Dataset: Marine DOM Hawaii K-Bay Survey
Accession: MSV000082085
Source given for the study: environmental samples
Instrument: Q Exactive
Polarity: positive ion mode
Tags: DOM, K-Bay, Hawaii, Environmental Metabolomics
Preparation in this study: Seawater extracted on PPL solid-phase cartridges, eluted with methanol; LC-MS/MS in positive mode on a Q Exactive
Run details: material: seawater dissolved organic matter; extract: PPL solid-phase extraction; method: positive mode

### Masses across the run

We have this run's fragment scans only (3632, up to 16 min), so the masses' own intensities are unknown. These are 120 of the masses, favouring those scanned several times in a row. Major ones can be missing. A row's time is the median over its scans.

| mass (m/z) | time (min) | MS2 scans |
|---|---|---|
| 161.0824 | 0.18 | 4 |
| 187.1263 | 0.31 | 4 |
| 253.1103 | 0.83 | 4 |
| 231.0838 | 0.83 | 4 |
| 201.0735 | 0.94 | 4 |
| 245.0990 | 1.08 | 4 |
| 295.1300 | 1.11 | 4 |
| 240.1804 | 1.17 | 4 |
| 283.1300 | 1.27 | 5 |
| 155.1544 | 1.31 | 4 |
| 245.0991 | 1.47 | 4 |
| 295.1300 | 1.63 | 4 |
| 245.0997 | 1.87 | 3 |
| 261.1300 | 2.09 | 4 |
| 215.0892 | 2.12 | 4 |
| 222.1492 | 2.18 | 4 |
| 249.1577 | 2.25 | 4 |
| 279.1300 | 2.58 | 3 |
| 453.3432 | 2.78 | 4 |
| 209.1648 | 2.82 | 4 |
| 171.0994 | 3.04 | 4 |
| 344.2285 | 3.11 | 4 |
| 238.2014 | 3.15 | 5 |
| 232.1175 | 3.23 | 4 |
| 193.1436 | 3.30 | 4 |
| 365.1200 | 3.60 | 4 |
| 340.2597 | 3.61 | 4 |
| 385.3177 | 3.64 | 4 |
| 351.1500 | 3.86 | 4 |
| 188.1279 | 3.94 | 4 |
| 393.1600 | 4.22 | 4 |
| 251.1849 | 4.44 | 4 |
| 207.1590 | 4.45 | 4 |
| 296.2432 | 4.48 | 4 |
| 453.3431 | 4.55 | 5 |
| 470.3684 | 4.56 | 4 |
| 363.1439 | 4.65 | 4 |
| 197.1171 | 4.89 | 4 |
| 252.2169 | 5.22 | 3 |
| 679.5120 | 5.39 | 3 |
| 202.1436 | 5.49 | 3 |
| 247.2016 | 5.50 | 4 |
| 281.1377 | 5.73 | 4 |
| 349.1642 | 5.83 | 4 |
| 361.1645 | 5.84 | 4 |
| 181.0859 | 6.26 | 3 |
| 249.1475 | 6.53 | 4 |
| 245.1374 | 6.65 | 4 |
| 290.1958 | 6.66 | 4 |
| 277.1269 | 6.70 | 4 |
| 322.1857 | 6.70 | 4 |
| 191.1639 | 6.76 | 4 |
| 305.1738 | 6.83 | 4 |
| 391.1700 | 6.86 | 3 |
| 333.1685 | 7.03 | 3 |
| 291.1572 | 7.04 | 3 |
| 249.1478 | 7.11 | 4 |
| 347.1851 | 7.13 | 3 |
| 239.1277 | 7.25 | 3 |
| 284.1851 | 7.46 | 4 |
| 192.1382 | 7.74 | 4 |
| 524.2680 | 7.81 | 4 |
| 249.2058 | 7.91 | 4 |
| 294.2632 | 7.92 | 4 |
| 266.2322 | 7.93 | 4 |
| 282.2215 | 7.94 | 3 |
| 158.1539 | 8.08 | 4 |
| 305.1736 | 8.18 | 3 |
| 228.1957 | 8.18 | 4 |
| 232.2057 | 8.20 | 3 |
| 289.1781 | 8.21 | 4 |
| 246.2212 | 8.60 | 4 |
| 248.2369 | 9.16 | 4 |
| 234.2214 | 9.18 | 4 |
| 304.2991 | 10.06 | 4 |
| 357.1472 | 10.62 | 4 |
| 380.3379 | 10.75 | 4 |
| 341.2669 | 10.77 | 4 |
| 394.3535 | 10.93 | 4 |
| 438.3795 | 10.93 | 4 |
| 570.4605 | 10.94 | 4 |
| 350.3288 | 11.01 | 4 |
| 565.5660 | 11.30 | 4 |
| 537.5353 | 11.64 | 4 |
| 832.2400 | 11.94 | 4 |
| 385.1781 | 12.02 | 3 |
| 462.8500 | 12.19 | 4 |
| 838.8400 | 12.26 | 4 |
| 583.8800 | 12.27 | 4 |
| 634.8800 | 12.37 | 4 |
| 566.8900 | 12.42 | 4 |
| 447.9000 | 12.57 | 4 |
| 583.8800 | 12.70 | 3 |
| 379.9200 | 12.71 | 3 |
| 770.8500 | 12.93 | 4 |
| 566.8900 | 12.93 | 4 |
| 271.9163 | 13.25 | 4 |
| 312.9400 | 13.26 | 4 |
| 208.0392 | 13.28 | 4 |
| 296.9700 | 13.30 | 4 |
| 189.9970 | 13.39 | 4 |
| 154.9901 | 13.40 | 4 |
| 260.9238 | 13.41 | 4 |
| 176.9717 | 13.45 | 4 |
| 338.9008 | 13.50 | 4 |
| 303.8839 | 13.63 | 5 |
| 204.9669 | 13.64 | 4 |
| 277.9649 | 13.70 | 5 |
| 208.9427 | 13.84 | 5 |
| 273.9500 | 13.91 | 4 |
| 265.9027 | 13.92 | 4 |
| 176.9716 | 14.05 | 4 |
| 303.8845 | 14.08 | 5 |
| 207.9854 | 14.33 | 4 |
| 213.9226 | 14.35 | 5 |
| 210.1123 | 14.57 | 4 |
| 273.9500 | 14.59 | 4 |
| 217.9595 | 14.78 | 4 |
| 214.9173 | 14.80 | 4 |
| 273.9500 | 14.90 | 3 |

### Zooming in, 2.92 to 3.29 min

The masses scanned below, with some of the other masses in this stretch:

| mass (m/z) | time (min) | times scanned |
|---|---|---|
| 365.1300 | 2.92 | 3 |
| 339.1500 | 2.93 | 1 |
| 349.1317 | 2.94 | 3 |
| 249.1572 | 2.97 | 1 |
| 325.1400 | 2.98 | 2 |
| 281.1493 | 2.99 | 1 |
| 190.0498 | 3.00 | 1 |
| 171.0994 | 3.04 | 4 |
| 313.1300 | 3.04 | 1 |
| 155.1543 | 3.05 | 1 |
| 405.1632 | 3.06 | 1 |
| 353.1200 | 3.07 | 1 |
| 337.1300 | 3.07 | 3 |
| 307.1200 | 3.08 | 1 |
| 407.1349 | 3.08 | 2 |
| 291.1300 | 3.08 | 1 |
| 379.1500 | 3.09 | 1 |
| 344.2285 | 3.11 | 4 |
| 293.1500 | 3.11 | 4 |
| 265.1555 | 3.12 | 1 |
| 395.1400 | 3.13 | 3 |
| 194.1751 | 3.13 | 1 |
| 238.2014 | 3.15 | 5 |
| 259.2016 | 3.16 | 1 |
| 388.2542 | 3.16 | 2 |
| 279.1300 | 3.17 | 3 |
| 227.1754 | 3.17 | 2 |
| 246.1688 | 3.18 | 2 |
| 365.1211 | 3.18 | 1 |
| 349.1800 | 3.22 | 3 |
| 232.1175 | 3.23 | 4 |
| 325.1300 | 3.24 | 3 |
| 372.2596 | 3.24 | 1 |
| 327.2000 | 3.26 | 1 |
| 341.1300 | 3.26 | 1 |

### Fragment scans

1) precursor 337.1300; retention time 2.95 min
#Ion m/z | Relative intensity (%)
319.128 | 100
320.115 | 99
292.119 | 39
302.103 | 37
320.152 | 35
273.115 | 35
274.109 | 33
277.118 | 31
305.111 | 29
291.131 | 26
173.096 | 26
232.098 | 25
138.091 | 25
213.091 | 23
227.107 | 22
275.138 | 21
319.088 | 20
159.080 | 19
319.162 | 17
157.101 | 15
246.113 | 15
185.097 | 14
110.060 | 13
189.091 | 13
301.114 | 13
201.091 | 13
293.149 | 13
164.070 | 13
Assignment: Likely metal adduct ion. Confidence 0.65.

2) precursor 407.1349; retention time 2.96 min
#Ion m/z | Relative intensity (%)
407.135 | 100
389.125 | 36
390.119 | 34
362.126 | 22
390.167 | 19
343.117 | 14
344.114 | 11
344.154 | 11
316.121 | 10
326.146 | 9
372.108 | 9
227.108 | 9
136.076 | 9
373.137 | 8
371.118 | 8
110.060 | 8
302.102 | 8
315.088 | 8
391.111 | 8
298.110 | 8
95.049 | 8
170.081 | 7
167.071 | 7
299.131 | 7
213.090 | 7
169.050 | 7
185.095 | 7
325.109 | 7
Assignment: Neutral losses: H2O to 389.125.

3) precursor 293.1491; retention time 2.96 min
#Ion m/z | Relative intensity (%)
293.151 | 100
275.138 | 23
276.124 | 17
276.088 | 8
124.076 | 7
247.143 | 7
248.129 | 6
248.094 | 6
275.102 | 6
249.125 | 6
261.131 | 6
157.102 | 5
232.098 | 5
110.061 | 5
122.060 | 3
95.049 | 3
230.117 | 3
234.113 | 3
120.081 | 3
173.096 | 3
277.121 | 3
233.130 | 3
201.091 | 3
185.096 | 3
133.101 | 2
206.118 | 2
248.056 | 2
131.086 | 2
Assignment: C15H21N2O4+; most likely C15H20N2O4 as [M+H]+. No structure assigned. Confidence 0.84.
Peaks:
- 293.151: C15H21N2O4+ (precursor)
- 276.124: C15H18NO4+ loss of NH3
- 275.138: C15H19N2O3+ loss of H2O
- 249.125: C13H17N2O3+ loss of C2H4O
- 248.129: C14H18NO3+ loss of CH3NO
- 247.143: C14H19N2O2+ loss of CH2O2
- 234.113: C13H16NO3+ loss of C2H5NO
- 232.098: C13H14NO3+ loss of C2H7NO
- 230.117: C14H16NO2+ loss of CH5NO2
- 206.118: C12H16NO2+ loss of C3H5NO2
- 201.091: C13H13O2+ loss of C2H8N2O2
- 185.096: C13H13O+
- 173.096: C12H13O+
- 157.102: C12H13+
- 133.101: C10H13+
- 131.086: C10H11+
- 124.076: C7H10NO+
- 122.060: C7H8NO+
- 120.081: C8H10N+
- 110.061: C6H8NO+
- 95.049: C6H7O+
Structure candidates for C15H20N2O4 [M+H]+, most likely first:
- Bripiodionen, CC(C)C1OC(=C2C(=O)C(CC(N)=O)N=C2O)C=CC1C 0.19
- Epiderstatin, CC1CC(C)C(O)=NC1=CC(=O)CC1CC(=O)N=C(O)C1 0.12
- CC1(C)CC(=O)C(=C(N)CC2CC(=O)NC(=O)C2)C(=O)C1 0.12
- CC1CC(C)C(O)=C(C(=N)CC2CC(=O)NC(=O)C2)C1=O 0.04
- none of these 0.53

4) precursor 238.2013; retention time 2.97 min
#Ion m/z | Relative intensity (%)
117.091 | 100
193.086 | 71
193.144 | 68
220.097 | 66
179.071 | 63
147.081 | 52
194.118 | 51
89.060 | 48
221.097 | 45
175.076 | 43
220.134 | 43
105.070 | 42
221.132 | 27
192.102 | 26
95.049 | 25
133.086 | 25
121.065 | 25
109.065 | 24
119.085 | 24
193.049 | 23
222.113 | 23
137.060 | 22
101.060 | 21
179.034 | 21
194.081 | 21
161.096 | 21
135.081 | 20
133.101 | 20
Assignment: Tentative composition C11H28NO4+. This spectrum alone may not be enough to confirm it.

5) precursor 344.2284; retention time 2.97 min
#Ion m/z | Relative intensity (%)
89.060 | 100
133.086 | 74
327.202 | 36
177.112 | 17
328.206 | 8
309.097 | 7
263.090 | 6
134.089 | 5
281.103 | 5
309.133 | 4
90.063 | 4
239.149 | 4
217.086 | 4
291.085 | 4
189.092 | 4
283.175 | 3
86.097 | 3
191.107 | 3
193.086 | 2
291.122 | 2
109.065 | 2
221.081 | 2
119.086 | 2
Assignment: Likely heptaethylene glycol, OCCOCCOCCOCCOCCOCCOCCO or a close isomer (C14H30O8, [M+NH4]+). Confidence 0.88.
Peaks:
- 327.202: C14H31O8+ loss of NH3
- 239.149: C10H23O6+
- 177.112: C8H17O4+
- 133.086: C6H13O3+
- 89.060: C4H9O2+
Structure candidates for C14H30O8 [M+NH4]+, most likely first:
- heptaethylene glycol, OCCOCCOCCOCCOCCOCCOCCO 0.14
- none of these 0.86

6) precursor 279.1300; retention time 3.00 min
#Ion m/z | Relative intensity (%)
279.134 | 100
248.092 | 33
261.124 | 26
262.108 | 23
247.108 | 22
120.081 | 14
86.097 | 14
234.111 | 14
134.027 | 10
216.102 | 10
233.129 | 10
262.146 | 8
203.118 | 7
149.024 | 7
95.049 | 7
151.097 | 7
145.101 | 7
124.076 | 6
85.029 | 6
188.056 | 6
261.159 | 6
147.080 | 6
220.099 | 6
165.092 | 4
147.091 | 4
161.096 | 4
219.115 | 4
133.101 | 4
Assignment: Likely calcium adduct ion: CaC11H27O3S+. Confidence 0.53.

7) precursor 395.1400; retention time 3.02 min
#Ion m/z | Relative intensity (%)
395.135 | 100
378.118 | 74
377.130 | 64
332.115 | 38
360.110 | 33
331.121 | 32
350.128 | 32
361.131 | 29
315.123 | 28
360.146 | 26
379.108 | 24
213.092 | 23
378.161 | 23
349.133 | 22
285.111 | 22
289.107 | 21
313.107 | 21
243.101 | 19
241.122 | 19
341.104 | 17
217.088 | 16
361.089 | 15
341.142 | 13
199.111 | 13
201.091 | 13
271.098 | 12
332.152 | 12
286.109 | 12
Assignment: Neutral losses: H2O to 377.130, CH2O2 to 349.133.

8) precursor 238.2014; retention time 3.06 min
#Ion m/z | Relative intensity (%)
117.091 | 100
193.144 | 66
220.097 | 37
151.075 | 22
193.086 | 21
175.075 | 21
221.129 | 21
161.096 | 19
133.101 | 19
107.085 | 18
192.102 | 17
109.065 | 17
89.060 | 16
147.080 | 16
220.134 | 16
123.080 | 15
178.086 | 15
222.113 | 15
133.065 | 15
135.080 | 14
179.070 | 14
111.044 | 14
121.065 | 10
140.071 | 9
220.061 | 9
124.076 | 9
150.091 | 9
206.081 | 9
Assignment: Tentative composition C11H28NO4+. This spectrum alone may not be enough to confirm it.

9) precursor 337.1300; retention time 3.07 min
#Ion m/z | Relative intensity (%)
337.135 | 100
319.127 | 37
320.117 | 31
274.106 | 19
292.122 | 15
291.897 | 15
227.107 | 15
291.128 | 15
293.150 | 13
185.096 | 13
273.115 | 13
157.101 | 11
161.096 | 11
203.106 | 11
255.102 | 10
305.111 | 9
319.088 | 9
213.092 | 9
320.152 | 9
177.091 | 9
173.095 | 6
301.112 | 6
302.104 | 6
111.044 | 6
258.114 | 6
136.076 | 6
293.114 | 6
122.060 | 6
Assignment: Likely metal adduct ion. Confidence 0.65.

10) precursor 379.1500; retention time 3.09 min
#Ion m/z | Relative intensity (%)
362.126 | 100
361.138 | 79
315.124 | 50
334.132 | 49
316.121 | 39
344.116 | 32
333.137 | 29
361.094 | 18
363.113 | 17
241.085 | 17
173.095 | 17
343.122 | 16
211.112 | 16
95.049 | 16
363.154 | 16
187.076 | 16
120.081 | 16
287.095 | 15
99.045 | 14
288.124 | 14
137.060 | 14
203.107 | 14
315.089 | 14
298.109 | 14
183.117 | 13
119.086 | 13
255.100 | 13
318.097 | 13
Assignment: Neutral losses: NH3 to 362.126. Small ions: 120.081 C8H10N+, 119.086 C9H11+, 99.045 C5H7O2+. Commonly read as 120.081 (phenylalanine immonium), though other structures fit.

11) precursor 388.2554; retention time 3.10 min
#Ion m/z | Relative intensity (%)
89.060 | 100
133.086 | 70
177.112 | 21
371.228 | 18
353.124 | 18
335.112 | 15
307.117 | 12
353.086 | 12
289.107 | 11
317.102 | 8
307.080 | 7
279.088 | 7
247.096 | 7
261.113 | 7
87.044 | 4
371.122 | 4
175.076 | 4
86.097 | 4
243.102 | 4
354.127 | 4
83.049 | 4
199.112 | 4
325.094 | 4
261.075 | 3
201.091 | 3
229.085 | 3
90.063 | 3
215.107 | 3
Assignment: Tentatively Octaethylene glycol, OCCOCCOCCOCCOCCOCCOCCOCCO or a related isomer (C16H34O9, [M+NH4]+). Confidence 0.58.
Peaks:
- 371.228: C16H35O9+ loss of NH3
- 177.112: C8H17O4+
- 175.076: C11H11O2+
- 133.086: C6H13O3+
- 89.060: C4H9O2+
- 87.044: C4H7O2+
Structure candidates for C16H34O9 [M+NH4]+, most likely first:
- Octaethylene glycol, OCCOCCOCCOCCOCCOCCOCCOCCO 0.43
- none of these 0.57

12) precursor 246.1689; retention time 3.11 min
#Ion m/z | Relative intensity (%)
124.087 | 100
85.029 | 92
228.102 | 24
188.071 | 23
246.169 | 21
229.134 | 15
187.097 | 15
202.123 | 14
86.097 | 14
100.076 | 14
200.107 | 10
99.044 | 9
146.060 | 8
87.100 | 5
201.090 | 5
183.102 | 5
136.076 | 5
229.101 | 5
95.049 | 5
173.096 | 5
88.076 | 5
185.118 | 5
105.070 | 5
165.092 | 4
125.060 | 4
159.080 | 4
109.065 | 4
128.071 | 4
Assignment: Tentative composition C12H24NO4+.

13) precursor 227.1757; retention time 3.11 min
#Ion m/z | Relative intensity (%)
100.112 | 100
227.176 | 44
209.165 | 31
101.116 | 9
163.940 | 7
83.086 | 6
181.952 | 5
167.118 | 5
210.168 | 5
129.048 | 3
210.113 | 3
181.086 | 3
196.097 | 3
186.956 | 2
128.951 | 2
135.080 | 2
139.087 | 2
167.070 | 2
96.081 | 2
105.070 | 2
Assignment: C12H23N2O2+; most likely C12H22N2O2 as [M+H]+. No structure assigned. Confidence 0.83.
Peaks:
- 227.176: C12H23N2O2+ (precursor)
- 209.165: C12H21N2O+ loss of H2O
- 167.118: C9H15N2O+ loss of C3H8O
- 100.112: C6H14N+
- 83.086: C6H11+
Structure candidates for C12H22N2O2 [M+H]+, most likely first:
- 1,8-diazacyclotetradecane-2,7-dione, O=C1CCCCC(=O)NCCCCCCN1 0.25
- none of these 0.75

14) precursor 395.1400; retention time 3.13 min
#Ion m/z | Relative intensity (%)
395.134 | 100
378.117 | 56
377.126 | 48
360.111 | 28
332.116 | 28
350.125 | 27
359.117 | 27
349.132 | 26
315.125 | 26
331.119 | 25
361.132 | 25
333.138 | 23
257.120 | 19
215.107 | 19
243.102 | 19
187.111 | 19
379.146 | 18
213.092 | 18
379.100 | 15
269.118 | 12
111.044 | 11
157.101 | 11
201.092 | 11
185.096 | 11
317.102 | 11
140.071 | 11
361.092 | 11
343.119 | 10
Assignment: Small ions: 157.101 C12H13+.

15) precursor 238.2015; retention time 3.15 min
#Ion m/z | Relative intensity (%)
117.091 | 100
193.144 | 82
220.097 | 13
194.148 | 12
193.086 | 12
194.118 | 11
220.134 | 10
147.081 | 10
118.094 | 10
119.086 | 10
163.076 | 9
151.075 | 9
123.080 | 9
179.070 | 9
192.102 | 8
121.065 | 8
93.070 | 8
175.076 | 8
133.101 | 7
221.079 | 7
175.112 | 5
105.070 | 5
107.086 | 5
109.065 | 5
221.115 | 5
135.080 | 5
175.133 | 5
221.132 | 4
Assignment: Tentative composition C11H28NO4+. This spectrum alone may not be enough to confirm it. Confidence 0.59.
Peaks:
- 193.144: C9H21O4+ loss of C2H7N
- 175.133: C9H19O3+
- 123.080: C8H11O+
- 119.086: C9H11+
- 117.091: C6H13O2+
- 109.065: C7H9O+
- 107.086: C8H11+
- 105.070: C8H9+
- 93.070: C7H9+

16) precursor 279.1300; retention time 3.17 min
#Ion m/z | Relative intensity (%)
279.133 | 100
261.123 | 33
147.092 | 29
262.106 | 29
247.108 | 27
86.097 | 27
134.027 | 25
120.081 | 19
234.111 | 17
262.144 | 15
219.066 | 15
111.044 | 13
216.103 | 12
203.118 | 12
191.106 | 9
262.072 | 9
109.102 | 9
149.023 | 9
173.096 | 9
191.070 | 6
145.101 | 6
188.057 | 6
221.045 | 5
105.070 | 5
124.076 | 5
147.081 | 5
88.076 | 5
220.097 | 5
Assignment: Small ions: 120.081 C8H10N+, 109.102 C8H13+, 105.070 C8H9+, 88.076 C4H10NO+, 86.097 C5H12N+. Commonly read as 120.081 (phenylalanine immonium), 86.097 (leucine or isoleucine immonium), though other structures fit.

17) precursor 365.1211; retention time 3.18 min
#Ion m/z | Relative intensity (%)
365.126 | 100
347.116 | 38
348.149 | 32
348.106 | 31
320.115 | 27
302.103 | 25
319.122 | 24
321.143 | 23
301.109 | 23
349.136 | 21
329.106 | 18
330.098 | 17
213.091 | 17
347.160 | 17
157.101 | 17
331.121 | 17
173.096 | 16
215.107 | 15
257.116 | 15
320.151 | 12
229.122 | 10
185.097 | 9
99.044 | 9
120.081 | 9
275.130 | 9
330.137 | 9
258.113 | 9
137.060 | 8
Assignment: Small ions: 157.101 C12H13+, 120.081 C8H10N+. Commonly read as 120.081 (phenylalanine immonium), though other structures fit.

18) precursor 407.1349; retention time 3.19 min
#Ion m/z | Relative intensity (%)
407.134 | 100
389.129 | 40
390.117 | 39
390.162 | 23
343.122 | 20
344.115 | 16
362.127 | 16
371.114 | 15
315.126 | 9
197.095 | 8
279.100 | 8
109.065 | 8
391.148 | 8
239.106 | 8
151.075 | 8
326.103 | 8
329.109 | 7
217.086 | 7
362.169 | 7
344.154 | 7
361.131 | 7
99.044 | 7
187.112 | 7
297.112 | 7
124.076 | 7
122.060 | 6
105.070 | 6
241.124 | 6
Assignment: Neutral losses: 2 H2O to 371.114, CH2O2 to 361.131. Small ions: 105.070 C8H9+.

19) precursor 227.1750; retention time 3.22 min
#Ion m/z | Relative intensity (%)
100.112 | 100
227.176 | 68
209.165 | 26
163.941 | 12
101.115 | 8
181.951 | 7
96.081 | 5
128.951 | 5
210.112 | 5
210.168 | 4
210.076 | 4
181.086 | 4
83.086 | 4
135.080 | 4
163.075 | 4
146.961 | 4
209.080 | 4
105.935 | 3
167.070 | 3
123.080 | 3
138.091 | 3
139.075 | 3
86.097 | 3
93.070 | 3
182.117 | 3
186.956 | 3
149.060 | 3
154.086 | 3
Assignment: C12H23N2O2+; most likely C12H22N2O2 as [M+H]+. No structure assigned. This scan alone may not settle the call. Confidence 0.76.
Peaks:
- 227.176: C12H23N2O2+ (precursor)
- 209.165: C12H21N2O+ loss of H2O
- 100.112: C6H14N+
- 96.081: C6H10N+
- 83.086: C6H11+

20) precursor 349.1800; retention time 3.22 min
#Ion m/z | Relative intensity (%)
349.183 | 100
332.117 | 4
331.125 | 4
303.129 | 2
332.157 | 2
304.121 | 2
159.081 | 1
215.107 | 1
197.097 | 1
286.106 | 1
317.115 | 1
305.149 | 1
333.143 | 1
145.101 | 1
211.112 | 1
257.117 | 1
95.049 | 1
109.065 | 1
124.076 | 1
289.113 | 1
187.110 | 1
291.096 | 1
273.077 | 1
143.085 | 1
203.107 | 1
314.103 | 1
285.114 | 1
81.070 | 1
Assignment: Small ions: 145.101 C11H13+, 143.085 C11H11+, 81.070 C6H9+.

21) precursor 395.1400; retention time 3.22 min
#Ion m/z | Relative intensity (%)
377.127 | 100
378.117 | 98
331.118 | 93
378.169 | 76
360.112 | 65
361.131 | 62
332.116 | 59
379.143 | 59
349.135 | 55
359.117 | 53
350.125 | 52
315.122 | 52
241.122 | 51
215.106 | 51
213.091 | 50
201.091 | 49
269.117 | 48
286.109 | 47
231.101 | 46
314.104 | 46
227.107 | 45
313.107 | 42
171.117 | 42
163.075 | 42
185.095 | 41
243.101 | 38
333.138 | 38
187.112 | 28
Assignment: Neutral losses: CH2O2 to 349.135. Small ions: 171.117 C13H15+.

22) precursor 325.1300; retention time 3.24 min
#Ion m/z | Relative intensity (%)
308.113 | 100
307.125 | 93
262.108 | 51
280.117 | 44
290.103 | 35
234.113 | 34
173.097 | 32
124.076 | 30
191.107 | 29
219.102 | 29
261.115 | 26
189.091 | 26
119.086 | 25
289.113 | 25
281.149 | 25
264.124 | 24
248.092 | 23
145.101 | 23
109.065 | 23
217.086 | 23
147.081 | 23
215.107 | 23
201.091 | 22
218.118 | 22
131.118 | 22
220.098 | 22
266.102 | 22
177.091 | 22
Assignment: Likely calcium adduct ion: CaC13H26O5Na+. Confidence 0.71.

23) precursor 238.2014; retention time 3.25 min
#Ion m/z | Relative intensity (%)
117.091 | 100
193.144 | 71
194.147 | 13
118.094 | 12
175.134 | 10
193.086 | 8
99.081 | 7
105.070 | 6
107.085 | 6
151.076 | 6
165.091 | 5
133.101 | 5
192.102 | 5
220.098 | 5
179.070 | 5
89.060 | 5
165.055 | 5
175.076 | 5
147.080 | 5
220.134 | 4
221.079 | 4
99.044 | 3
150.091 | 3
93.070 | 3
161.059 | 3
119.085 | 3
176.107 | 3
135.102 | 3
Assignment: Tentative composition C11H28NO4+. This spectrum alone may not be enough to confirm it. Confidence 0.67.
Peaks:
- 193.144: C9H21O4+ loss of C2H7N
- 175.134: C9H19O3+
- 117.091: C6H13O2+
- 107.085: C8H11+
- 105.070: C8H9+
- 99.081: C6H11O+
- 89.060: C4H9O2+

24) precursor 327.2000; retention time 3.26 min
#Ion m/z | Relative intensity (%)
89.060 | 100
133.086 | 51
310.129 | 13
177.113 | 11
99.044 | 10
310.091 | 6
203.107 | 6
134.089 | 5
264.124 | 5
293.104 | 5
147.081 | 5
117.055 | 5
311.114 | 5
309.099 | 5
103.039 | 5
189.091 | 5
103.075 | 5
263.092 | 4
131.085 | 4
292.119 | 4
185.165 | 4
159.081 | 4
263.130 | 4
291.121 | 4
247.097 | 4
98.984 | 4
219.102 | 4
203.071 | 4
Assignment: Tentatively heptaethylene glycol, OCCOCCOCCOCCOCCOCCOCCO or a related isomer (C14H30O8, [M+H]+). Confidence 0.67.
Peaks:
- 177.113: C8H17O4+
- 159.081: C11H11O+
- 147.081: C10H11O+
- 133.086: C6H13O3+
- 131.085: C10H11+
- 117.055: C5H9O3+
- 103.075: C5H11O2+
- 103.039: C4H7O3+
- 99.044: C5H7O2+
- 89.060: C4H9O2+
Structure candidates for C14H30O8 [M+H]+, most likely first:
- heptaethylene glycol, OCCOCCOCCOCCOCCOCCOCCO 0.13
- none of these 0.87

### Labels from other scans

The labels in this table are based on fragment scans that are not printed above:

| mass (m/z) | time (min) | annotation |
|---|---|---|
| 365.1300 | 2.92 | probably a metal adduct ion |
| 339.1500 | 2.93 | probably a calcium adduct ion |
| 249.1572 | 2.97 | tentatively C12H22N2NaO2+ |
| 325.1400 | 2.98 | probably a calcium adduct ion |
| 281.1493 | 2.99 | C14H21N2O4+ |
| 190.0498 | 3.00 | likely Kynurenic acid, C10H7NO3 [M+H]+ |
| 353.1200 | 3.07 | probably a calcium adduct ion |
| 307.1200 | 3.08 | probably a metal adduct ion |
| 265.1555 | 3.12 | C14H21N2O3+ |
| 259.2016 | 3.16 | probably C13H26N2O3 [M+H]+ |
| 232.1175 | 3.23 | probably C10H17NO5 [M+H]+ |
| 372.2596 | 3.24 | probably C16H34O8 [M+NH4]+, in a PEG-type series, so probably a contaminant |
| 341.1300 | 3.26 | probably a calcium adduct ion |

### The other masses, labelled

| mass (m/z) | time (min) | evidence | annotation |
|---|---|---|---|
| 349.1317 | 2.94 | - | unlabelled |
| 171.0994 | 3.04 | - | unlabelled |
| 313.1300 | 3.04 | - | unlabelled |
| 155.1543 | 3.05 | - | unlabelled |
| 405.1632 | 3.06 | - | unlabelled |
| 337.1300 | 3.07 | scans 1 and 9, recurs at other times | probably a metal adduct ion (perhaps background, or a peak's tail) |
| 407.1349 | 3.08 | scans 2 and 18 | unlabelled |
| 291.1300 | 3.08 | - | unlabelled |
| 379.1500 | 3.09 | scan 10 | unlabelled |
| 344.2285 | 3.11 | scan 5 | likely heptaethylene glycol or an isomer, C14H30O8 [M+NH4]+, usually a lab contaminant |
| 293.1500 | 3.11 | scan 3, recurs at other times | probably C15H20N2O4 [M+H]+ (perhaps background, or a peak's tail) |
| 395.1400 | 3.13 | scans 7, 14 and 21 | unlabelled |
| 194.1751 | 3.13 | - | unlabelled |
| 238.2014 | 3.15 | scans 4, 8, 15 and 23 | tentatively C11H28NO4+ |
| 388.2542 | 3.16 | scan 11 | tentatively Octaethylene glycol or an isomer, C16H34O9 [M+NH4]+, usually a lab contaminant |
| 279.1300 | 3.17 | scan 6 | probably a calcium adduct ion |
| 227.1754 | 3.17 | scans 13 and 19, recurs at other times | probably C12H22N2O2 [M+H]+ (perhaps background, or a peak's tail) |
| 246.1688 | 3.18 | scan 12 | tentatively C12H24NO4+ |
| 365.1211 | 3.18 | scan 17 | unlabelled |
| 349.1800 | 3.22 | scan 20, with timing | probably [M+Na]+ of the molecule that gives 327.2000 (tentatively heptaethylene glycol or an isomer), usually a lab contaminant |
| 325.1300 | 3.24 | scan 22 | probably a calcium adduct ion |
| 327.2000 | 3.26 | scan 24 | tentatively heptaethylene glycol or an isomer, C14H30O8 [M+H]+, usually a lab contaminant |

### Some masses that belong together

- At 3.26 min, 2 masses probably come from one molecule, tentatively heptaethylene glycol or an isomer (C14H30O8), usually a lab contaminant: 327.2000 [M+H]+ and 349.1800 [M+Na]+.